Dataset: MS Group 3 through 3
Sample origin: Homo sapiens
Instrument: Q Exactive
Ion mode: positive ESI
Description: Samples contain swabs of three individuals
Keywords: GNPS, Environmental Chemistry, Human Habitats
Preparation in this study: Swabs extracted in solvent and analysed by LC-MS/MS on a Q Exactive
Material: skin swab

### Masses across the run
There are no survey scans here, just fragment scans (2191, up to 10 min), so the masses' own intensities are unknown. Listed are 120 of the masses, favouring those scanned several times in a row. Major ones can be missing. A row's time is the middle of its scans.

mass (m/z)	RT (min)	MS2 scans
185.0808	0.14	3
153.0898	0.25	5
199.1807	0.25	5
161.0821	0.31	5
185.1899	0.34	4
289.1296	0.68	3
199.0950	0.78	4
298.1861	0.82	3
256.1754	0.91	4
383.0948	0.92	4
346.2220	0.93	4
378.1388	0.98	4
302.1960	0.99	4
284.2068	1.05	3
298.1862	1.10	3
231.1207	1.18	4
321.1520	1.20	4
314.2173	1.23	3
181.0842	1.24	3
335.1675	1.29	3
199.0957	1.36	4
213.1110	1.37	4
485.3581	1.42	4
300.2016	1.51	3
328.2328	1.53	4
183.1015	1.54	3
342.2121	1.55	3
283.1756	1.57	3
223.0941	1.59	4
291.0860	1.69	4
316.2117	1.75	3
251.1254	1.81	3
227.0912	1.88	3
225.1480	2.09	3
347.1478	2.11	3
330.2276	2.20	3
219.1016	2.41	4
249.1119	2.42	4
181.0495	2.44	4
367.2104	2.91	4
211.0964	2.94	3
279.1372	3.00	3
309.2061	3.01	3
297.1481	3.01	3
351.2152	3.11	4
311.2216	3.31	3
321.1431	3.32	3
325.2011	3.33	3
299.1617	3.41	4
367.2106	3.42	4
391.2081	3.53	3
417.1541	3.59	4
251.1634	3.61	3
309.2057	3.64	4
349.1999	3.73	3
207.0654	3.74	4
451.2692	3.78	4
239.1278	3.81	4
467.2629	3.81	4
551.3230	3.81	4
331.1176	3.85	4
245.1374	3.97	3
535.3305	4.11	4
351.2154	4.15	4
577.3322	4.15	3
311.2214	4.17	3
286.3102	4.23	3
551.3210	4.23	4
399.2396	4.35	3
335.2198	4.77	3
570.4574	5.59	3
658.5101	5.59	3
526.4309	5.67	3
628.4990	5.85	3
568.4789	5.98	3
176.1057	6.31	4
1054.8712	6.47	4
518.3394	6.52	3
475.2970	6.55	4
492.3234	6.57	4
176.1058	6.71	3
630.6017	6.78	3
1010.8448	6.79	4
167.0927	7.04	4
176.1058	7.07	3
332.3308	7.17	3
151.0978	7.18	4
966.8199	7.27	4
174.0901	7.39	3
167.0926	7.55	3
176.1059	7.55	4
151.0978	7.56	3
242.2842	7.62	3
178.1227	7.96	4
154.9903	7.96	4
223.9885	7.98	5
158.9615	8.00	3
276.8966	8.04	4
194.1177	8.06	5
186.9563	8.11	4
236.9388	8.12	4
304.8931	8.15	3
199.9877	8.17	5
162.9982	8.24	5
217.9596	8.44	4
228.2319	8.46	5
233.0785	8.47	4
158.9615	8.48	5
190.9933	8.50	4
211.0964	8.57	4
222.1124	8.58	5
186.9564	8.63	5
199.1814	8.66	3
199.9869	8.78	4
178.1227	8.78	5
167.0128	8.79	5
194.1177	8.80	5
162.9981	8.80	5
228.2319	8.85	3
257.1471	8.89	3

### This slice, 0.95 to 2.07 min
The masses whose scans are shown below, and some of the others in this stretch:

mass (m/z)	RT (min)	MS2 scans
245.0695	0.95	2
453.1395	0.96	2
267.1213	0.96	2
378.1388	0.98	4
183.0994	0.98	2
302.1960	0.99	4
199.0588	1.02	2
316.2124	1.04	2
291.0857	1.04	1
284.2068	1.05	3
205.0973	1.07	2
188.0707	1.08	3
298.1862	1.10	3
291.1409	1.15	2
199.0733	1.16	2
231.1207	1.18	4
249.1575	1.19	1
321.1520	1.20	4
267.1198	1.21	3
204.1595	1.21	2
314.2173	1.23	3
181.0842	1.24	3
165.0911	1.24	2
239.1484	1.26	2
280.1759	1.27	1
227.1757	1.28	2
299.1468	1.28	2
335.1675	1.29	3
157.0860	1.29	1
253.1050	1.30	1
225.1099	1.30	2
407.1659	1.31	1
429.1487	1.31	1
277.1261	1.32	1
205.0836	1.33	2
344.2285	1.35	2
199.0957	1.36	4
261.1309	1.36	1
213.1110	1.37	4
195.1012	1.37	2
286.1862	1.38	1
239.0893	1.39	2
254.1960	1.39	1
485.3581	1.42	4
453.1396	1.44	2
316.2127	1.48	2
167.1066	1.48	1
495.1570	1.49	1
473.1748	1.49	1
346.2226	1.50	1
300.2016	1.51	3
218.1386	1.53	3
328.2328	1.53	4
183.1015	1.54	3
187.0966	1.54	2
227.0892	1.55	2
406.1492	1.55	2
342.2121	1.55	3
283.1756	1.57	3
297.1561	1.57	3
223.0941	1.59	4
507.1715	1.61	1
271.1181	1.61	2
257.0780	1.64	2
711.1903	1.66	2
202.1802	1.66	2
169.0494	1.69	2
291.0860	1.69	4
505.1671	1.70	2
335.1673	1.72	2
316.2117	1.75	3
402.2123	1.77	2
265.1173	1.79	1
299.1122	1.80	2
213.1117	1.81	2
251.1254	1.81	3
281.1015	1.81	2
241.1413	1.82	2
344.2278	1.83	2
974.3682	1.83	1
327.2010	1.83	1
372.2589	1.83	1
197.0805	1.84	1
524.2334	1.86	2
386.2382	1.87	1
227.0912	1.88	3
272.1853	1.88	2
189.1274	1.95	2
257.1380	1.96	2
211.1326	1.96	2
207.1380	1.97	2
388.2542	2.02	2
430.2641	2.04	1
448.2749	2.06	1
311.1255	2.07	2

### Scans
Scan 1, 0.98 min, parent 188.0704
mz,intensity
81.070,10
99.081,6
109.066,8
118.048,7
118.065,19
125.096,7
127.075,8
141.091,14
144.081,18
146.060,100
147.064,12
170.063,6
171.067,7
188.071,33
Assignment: Composition C11H10NO2+; not identified further.
Assigned peaks: 118.065 C8H8N+ (loss of C3H2O2); 144.081 C10H10N+ (loss of CO2); 146.060 C9H8NO+ (loss of C2H2O); 188.071 C11H10NO2+ (precursor)

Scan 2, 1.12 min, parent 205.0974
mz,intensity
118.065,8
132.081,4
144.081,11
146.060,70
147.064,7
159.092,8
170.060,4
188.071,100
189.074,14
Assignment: [M+H]+, C11H12N2O2, NC(Cc1c[nH]c2ccccc12)C(=O)O, Tryptophan [level 2] The spectrum does not separate it from O=C(O)CNCc1c[nH]c2ccccc12.
Assigned peaks: 118.065 C8H8N+ (loss of C3H5NO2); 132.081 C9H10N+ (loss of C2H3NO2); 144.081 C10H10N+ (loss of CH3NO2); 146.060 C9H8NO+ (loss of C2H5NO); 159.092 C10H11N2+ (loss of CH2O2); 170.060 C11H8NO+ (loss of H2O + NH3); 188.071 C11H10NO2+ (loss of NH3)

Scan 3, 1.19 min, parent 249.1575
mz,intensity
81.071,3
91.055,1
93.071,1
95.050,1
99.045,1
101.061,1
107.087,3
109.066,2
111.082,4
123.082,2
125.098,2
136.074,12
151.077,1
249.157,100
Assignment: Composition C12H22N2NaO2+; not identified further. This scan alone may not settle the call.

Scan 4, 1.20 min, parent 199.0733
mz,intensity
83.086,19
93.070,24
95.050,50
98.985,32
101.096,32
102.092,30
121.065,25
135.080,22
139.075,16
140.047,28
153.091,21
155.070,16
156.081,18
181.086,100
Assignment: Best ion formula, uncertain: C6H16O5P+. Some main peaks are unassigned, so the spectrum may be mixed.

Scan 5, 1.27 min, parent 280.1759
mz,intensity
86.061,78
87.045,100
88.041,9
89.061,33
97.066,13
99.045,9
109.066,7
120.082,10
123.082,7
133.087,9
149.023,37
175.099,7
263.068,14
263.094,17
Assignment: By mass alone: 87.045 C4H7O2+, 86.061 C4H8NO+.

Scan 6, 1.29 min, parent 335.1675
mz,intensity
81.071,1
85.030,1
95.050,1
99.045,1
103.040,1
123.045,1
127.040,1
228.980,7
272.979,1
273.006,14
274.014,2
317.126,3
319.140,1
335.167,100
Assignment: Composition C13H28NaO8+; not identified further. Another ion of the same compound would help confirm this.

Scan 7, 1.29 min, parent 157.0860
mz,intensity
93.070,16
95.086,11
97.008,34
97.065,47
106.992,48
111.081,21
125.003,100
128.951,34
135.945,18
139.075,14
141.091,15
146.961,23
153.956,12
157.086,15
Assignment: Likely formula C8H12O3 ([M+H]+, ion C8H13O3+). Some main peaks are unassigned, so the spectrum may be mixed.

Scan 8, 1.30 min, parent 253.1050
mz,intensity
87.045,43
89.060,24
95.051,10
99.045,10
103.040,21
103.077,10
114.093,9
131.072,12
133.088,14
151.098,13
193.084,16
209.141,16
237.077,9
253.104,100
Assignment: Best ion formula, uncertain: C11H18NaO5+.

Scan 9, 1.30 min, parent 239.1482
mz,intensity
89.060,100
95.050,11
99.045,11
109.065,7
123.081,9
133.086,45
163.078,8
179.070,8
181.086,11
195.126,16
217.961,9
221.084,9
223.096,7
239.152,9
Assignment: Tentatively pentaethylene glycol, OCCOCCOCCOCCOCCO or a related isomer (C10H22O6, [M+H]+).
Assigned peaks: 89.060 C4H9O2+; 95.050 C6H7O+; 99.045 C5H7O2+; 109.065 C7H9O+; 123.081 C8H11O+
Ranked candidates for C10H22O6 [M+H]+: 0.43 pentaethylene glycol, OCCOCCOCCOCCOCCO; 0.57 something else

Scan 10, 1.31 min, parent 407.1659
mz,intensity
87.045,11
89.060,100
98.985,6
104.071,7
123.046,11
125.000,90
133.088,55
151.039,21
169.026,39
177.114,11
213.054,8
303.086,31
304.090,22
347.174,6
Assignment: Likely formula C14H31O11P ([M+H]+, ion C14H32O11P+). Class: Organic phosphoric acids and derivatives.
Assigned peaks: 89.060 C4H9O2+; 98.985 H4O4P+; 125.000 C2H6O4P+; 151.039 C8H7O3+; 169.026 C4H10O5P+; 213.054 C13H9O3+; 303.086 C9H20O9P+
Ranked candidates for C14H31O11P [M+H]+: 0.20 O=P(O)(O)OCCOCCOCCOCCOCCOCCOCCO (in silico); 0.80 something else

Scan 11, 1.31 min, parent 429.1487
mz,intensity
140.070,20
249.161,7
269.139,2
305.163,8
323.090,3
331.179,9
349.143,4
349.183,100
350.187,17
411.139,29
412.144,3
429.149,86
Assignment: Elutes with scan 10, and together they fit one molecule, C14H31O11P, as [M+H]+ there and [M+Na]+ here. So this ion is probably C14H31NaO11P+.
Assigned peaks: 249.161 C12H26O3P+; 349.183 C14H30NaO8+ (loss of HPO3); 411.139 C14H29NaO10P+ (loss of H2O); 429.149 C14H31NaO11P+ (precursor)

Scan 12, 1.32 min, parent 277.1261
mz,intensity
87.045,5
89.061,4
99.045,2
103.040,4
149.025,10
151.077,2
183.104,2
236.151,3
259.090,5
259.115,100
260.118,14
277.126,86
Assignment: Tentative formulas, best first: C16H21O2S+, score 0.16. Neutral losses: H2O to 259.115.

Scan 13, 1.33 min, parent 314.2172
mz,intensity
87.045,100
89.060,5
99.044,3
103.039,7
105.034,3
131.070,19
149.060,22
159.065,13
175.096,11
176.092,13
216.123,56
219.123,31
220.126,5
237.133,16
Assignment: Best ion formula, uncertain: C13H32NO7+. The call may need more than this one scan.
Assigned peaks: 87.045 C4H7O2+; 89.060 C4H9O2+; 103.039 C4H7O3+; 131.070 C6H11O3+; 149.060 C9H9O2+; 159.065 C7H11O4+; 216.123 C10H18NO4+; 219.123 C10H19O5+; 237.133 C10H21O6+

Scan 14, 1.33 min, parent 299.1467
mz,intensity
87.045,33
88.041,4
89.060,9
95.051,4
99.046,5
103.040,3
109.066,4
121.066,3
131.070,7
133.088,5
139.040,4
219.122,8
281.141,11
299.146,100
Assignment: By mass alone: 131.070 C6H11O3+, 121.066 C8H9O+, 89.060 C4H9O2+, 87.045 C4H7O2+.

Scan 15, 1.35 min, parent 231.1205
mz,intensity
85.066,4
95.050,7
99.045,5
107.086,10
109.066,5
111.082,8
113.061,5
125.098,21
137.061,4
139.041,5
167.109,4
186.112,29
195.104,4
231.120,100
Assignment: Best ion formula, uncertain: C9H20NaO5+. The call may need more than this one scan.

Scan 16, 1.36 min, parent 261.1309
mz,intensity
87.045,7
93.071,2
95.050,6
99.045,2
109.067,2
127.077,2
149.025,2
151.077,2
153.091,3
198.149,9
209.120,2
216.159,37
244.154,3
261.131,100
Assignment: Best ion formula, uncertain: C10H22NaO6+. Another ion of the same compound would help confirm this.

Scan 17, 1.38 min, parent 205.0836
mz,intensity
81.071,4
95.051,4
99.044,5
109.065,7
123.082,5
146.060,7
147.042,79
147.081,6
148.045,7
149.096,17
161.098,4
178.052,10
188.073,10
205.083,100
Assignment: Composition C10H14NaO3+; not identified further. Another ion of the same compound would help confirm this.
Assigned peaks: 99.044 C5H7O2+; 109.065 C7H9O+ (loss of C3H5NaO2); 147.042 C7H8NaO2+ (loss of C3H6O); 147.081 C10H11O+; 205.083 C10H14NaO3+ (precursor)

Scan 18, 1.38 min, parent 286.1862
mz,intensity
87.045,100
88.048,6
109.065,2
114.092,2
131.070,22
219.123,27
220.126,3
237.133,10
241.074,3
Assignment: Likely formula C11H24O7 ([M+NH4]+, ion C11H28NO7+).
Assigned peaks: 87.045 C4H7O2+; 131.070 C6H11O3+; 219.123 C10H19O5+; 237.133 C10H21O6+
Ranked candidates for C11H24O7 [M+NH4]+: 0.15 COC(O)COCCOCCOCCOCCO; 0.85 something else

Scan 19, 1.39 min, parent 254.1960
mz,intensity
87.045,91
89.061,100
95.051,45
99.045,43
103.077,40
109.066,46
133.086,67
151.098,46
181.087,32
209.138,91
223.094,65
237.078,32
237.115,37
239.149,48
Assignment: Neutral losses: C2H7N to 209.138.

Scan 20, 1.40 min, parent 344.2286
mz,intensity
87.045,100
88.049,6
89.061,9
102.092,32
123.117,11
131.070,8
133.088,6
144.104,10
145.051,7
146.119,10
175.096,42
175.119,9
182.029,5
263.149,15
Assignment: By mass alone: 131.070 C6H11O3+, 123.117 C9H15+, 102.092 C5H12NO+, 87.045 C4H7O2+.

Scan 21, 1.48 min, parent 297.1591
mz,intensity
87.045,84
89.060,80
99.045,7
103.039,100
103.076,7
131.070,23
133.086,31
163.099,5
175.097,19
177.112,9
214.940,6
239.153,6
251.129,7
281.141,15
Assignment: Reads as magnesium adduct ion (MgC17H23NO2+).

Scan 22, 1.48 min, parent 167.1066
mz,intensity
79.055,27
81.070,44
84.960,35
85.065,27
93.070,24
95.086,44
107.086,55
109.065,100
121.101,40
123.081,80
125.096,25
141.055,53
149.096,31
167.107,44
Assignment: Composition C10H15O2+; not identified further.
Assigned peaks: 79.055 C6H7+ (loss of C4H8O2); 81.070 C6H9+ (loss of C4H6O2); 85.065 C5H9O+ (loss of C5H6O); 93.070 C7H9+ (loss of C3H6O2); 95.086 C7H11+ (loss of C3H4O2); 107.086 C8H11+ (loss of C2H4O2); 109.065 C7H9O+ (loss of C3H6O); 121.101 C9H13+ (loss of CH2O2); 123.081 C8H11O+ (loss of C2H4O); 125.096 C8H13O+ (loss of C2H2O); 149.096 C10H13O+ (loss of H2O); 167.107 C10H15O2+ (precursor)

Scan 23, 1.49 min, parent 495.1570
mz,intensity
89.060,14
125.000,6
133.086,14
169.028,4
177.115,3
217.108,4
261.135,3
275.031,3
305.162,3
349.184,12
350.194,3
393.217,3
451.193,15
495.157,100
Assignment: By mass alone: 89.060 C4H9O2+.

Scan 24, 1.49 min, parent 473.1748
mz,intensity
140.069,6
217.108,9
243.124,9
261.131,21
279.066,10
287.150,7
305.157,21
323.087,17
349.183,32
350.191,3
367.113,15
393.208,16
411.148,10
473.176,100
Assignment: Likely formula C16H35O12P ([M+Na]+, ion C16H35NaO12P+).
Assigned peaks: 217.108 C10H17O5+; 243.124 C12H19O5+; 261.131 C10H22NaO6+; 287.150 C14H23O6+; 305.157 C12H26NaO7+; 323.087 C10H21NaO8P+; 349.183 C14H30NaO8+; 367.113 C12H25NaO9P+; 473.176 C16H35NaO12P+ (precursor)
Ranked candidates for C16H35O12P [M+Na]+: 0.14 O=P(O)(O)OCCOCCOCCOCCOCCOCCOCCOCCO (in silico); 0.86 something else

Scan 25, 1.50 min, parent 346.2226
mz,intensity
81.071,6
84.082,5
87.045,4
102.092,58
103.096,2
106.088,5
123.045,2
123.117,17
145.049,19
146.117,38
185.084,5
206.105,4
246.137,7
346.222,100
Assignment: Likely formula C17H31NO6 ([M+H]+, ion C17H32NO6+).
Assigned peaks: 102.092 C5H12NO+; 123.117 C9H15+; 145.049 C6H9O4+; 146.117 C7H16NO2+; 346.222 C17H32NO6+ (precursor)
Ranked candidates for C17H31NO6 [M+H]+: 0.15 CC1(C)CC(O)CC(C)(C)N1CCOCCOC(=O)CCC(=O)O (in silico); 0.85 something else

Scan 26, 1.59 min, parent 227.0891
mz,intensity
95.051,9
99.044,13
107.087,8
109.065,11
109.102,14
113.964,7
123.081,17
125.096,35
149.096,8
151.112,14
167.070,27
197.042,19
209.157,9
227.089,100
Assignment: Likely formula C9H16O5 ([M+Na]+, ion C9H16NaO5+). Another ion of the same compound would help confirm this.
Assigned peaks: 99.044 C5H7O2+; 109.065 C7H9O+; 109.102 C8H13+; 123.081 C8H11O+; 125.096 C8H13O+; 167.070 C9H11O3+; 197.042 C7H10NaO5+ (loss of C2H6); 227.089 C9H16NaO5+ (precursor)

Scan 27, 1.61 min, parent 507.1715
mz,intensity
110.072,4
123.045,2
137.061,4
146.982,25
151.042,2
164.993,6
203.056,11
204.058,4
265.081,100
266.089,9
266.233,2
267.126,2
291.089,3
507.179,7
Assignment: Best ion formula, uncertain: C16H38NaO12P2+.
Assigned peaks: 164.993 C2H7NaO5P+; 203.056 C8H11O6+; 265.081 C8H19NaO6P+; 507.179 C16H38NaO12P2+ (precursor)

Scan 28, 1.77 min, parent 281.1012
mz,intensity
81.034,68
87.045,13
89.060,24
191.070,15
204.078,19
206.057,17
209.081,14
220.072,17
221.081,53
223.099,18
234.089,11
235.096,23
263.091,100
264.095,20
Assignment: Composition C14H17O6+; not identified further.
Assigned peaks: 81.034 C5H5O+; 89.060 C4H9O2+; 191.070 C11H11O3+ (loss of C3H6O3); 204.078 C12H12O3+•; 206.057 C11H10O4+•; 209.081 C11H13O4+ (loss of C3H4O2); 220.072 C12H12O4+•; 221.081 C12H13O4+ (loss of C2H4O2); 234.089 C13H14O4+•; 235.096 C13H15O4+ (loss of CH2O2); 263.091 C14H15O5+ (loss of H2O)

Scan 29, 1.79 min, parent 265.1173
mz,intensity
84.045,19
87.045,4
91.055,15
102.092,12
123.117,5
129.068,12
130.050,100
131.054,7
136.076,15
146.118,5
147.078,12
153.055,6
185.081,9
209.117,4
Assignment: Tentative: Phenylacetylglutamine (C13H16N2O4, [M+H]+), NC(=O)CCC(NC(=O)Cc1ccccc1)C(=O)O, or a close isomer.
Assigned peaks: 84.045 C4H6NO+; 91.055 C7H7+; 130.050 C5H8NO3+; 136.076 C8H10NO+

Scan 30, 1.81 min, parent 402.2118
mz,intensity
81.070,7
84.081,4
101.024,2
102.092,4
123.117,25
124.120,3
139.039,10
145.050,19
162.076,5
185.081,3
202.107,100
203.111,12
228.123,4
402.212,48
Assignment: Likely formula C19H31NO8 ([M+H]+, ion C19H32NO8+). Class: Carboxylic acids and derivatives.
Assigned peaks: 81.070 C6H9+; 84.081 C5H10N+; 123.117 C9H15+; 139.039 C7H7O3+; 145.050 C6H9O4+; 162.076 C6H12NO4+; 202.107 C9H16NO4+; 228.123 C11H18NO4+; 402.212 C19H32NO8+ (precursor)
Ranked candidates for C19H31NO8 [M+H]+: 0.22 CC1(C)CC(OC(=O)CCC(=O)O)CC(C)(C)N1CCOC(=O)CCC(=O)O (in silico); 0.78 something else

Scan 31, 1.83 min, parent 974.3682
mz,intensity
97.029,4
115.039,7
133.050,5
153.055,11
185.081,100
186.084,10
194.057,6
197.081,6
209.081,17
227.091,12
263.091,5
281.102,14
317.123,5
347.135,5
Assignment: Best ion formula, uncertain: C40H64NO26+.
Assigned peaks: 97.029 C5H5O2+; 115.039 C5H7O3+; 133.050 C5H9O4+; 153.055 C8H9O3+; 185.081 C9H13O4+; 197.081 C10H13O4+; 209.081 C11H13O4+; 227.091 C11H15O5+; 263.091 C14H15O5+; 281.102 C14H17O6+; 317.123 C14H21O8+; 347.135 C15H23O9+

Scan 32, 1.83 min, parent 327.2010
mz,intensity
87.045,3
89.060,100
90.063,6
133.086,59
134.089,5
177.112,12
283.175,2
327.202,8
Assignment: Composition C14H31O8+; not identified further.
Assigned peaks: 89.060 C4H9O2+; 177.112 C8H17O4+; 327.202 C14H31O8+ (precursor)

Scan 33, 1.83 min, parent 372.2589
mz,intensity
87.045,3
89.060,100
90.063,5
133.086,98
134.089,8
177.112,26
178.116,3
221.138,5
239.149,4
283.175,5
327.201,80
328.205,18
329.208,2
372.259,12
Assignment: Likely formula C16H34O8 ([M+NH4]+, ion C16H38NO8+). Class: Organooxygen compounds.
Assigned peaks: 89.060 C4H9O2+; 177.112 C8H17O4+; 239.149 C10H23O6+; 283.175 C12H27O7+ (loss of C4H11NO); 327.201 C14H31O8+ (loss of C2H7N); 372.259 C16H38NO8+ (precursor)
Ranked candidates for C16H34O8 [M+NH4]+: 0.20 CCOCCOCCOCCOCCOCCOCCOCCO; 0.80 something else

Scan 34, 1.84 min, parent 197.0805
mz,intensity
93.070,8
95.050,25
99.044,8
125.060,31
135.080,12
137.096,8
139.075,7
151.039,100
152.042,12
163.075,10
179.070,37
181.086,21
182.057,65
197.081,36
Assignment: Composition C10H13O4+; not identified further.
Assigned peaks: 93.070 C7H9+; 95.050 C6H7O+; 99.044 C5H7O2+ (loss of C5H6O2); 125.060 C7H9O2+ (loss of C3H4O2); 135.080 C9H11O+ (loss of CH2O3); 139.075 C8H11O2+ (loss of C2H2O2); 151.039 C8H7O3+ (loss of C2H6O); 179.070 C10H11O3+ (loss of H2O); 182.057 C9H10O4+•; 197.081 C10H13O4+ (precursor)

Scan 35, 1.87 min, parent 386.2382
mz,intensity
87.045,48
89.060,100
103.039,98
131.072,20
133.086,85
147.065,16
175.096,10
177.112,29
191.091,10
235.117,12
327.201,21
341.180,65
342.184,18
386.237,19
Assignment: Likely formula C16H32O9 ([M+NH4]+, ion C16H36NO9+).
Assigned peaks: 87.045 C4H7O2+; 89.060 C4H9O2+; 103.039 C4H7O3+; 147.065 C6H11O4+; 175.096 C8H15O4+; 177.112 C8H17O4+; 191.091 C8H15O5+; 327.201 C14H31O8+ (loss of C2H5NO); 341.180 C14H29O9+ (loss of C2H7N); 386.237 C16H36NO9+ (precursor)
Ranked candidates for C16H32O9 [M+NH4]+: 0.14 CCOC(=O)COCCOCCOCCOCCOCCOCCO; 0.86 something else

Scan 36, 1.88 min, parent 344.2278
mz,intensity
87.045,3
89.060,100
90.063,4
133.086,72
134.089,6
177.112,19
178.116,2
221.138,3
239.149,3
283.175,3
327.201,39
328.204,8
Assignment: Best structure, with high confidence: heptaethylene glycol, OCCOCCOCCOCCOCCOCCOCCO (C14H30O8, [M+NH4]+). Class: Organooxygen compounds.
Assigned peaks: 89.060 C4H9O2+; 177.112 C8H17O4+; 327.201 C14H31O8+ (loss of NH3)
Ranked candidates for C14H30O8 [M+NH4]+: 0.96 heptaethylene glycol, OCCOCCOCCOCCOCCOCCOCCO; 0.04 something else

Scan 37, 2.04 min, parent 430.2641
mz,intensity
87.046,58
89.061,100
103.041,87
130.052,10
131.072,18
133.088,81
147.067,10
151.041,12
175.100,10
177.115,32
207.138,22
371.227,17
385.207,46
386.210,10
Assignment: Best ion formula, uncertain: C18H40NO10+. This scan alone may not settle the call.

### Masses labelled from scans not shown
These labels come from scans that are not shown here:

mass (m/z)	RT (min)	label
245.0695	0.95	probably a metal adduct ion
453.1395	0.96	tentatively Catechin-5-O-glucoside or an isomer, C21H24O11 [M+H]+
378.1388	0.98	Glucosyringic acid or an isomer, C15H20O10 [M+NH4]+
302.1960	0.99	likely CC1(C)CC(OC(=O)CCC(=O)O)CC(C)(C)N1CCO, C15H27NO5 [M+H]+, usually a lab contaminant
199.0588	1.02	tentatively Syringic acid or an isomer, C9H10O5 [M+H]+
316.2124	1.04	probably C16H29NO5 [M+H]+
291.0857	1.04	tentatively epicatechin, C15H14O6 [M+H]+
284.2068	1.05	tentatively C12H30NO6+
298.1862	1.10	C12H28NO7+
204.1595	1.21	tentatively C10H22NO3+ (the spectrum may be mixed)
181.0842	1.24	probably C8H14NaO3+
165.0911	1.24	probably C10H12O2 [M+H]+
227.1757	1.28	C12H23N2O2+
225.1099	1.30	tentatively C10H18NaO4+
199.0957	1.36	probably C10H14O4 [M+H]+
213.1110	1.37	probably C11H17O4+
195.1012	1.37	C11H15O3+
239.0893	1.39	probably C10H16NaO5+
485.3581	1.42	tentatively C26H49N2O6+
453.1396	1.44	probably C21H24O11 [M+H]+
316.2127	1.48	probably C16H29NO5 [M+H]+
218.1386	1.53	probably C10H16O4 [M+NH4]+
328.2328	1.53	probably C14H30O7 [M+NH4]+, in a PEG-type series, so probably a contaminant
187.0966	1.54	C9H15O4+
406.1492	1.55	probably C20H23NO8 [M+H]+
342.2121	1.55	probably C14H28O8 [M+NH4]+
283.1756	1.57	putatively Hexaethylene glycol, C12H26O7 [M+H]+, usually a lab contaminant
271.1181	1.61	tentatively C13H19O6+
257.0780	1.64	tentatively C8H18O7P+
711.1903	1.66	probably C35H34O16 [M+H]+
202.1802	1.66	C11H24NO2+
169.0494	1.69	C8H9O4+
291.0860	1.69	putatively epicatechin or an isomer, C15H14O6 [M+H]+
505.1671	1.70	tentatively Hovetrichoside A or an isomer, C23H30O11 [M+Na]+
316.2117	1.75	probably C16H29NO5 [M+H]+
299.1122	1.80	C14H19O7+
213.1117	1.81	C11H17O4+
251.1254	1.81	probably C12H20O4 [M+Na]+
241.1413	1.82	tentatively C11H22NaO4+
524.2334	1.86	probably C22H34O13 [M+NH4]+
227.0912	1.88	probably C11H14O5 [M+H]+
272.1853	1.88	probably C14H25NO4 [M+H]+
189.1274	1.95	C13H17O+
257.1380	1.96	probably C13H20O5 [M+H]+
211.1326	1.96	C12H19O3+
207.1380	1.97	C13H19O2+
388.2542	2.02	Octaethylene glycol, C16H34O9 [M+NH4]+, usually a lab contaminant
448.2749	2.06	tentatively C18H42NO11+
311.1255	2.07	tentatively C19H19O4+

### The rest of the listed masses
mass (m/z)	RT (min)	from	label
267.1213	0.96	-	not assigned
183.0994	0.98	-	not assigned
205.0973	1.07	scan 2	putatively Tryptophan or an isomer, C11H12N2O2 [M+H]+
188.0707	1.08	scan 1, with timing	probably [M+H-NH3]+ of the molecule that gives 205.0973 (putatively Tryptophan or an isomer)
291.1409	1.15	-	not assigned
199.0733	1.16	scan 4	tentatively C6H16O5P+ (the spectrum may be mixed)
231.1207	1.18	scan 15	tentatively C9H20NaO5+
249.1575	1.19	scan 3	probably C12H22N2NaO2+
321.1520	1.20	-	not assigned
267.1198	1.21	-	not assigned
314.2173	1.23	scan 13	tentatively C13H32NO7+
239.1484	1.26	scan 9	tentatively pentaethylene glycol or an isomer, C10H22O6 [M+H]+, usually a lab contaminant
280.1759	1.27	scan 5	not assigned
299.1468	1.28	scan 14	not assigned
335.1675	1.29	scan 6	probably C13H28NaO8+
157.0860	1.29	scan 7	probably C8H12O3 [M+H]+ (the spectrum may be mixed)
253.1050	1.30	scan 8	tentatively C11H18NaO5+
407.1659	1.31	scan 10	probably C14H31O11P [M+H]+
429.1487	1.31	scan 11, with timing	probably [M+Na]+ of the molecule that gives 407.1659 (C14H31O11P)
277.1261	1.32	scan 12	not assigned
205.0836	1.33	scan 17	probably C10H14NaO3+
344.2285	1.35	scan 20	not assigned
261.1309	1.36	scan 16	tentatively C10H22NaO6+
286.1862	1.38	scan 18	probably C11H24O7 [M+NH4]+
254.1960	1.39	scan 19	not assigned
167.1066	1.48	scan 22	C10H15O2+
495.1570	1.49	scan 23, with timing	probably [M+2Na-H]+ of the molecule that gives 473.1748 (C16H35O12P)
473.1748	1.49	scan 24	probably C16H35O12P [M+Na]+
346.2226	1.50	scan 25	probably C17H31NO6 [M+H]+
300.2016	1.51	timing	probably [M+NH4]+ of the molecule that gives 283.1756 (putatively Hexaethylene glycol), usually a lab contaminant
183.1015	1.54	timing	probably [M+H-H2O]+ of the molecule that gives 218.1386 (C10H16O4)
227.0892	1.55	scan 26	probably C9H16O5 [M+Na]+
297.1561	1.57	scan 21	probably a magnesium adduct ion
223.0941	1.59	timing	probably [M+Na]+ of the molecule that gives 218.1386 (C10H16O4)
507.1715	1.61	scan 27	tentatively C16H38NaO12P2+
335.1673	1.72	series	likely an ethoxylated polymer, one of a series with steps of C2H4O
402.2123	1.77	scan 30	probably C19H31NO8 [M+H]+
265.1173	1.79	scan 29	tentatively Phenylacetylglutamine or an isomer, C13H16N2O4 [M+H]+
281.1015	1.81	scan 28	C14H17O6+
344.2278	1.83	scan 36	heptaethylene glycol, C14H30O8 [M+NH4]+, usually a lab contaminant
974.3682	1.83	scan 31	tentatively C40H64NO26+
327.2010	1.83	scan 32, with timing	probably [M+H]+ of the molecule that gives 344.2278 (heptaethylene glycol), usually a lab contaminant
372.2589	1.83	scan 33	probably C16H34O8 [M+NH4]+, in a PEG-type series, so probably a contaminant
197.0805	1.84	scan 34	C10H13O4+
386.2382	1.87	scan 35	probably C16H32O9 [M+NH4]+
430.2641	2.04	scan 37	tentatively C18H40NO10+

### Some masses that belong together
- At 1.07 min, 2 masses probably come from one molecule, putatively Tryptophan or an isomer (C11H12N2O2): 205.0973 [M+H]+ and 188.0707 [M+H-NH3]+.
- At 1.31 min, 2 masses probably come from one molecule, C14H31O11P: 407.1659 [M+H]+ and 429.1487 [M+Na]+.
- At 1.49 min, 2 masses probably come from one molecule, C16H35O12P: 473.1748 [M+Na]+ and 495.1570 [M+2Na-H]+.
- At 1.53 min, 3 masses probably come from one molecule, C10H16O4: 218.1386 [M+NH4]+, 223.0941 [M+Na]+ and 183.1015 [M+H-H2O]+.
- At 1.57 min, 2 masses probably come from one molecule, putatively Hexaethylene glycol (C12H26O7), usually a lab contaminant: 283.1756 [M+H]+ and 300.2016 [M+NH4]+.
- At 1.83 min, 2 masses probably come from one molecule, heptaethylene glycol (C14H30O8), usually a lab contaminant: 344.2278 [M+NH4]+ and 327.2010 [M+H]+.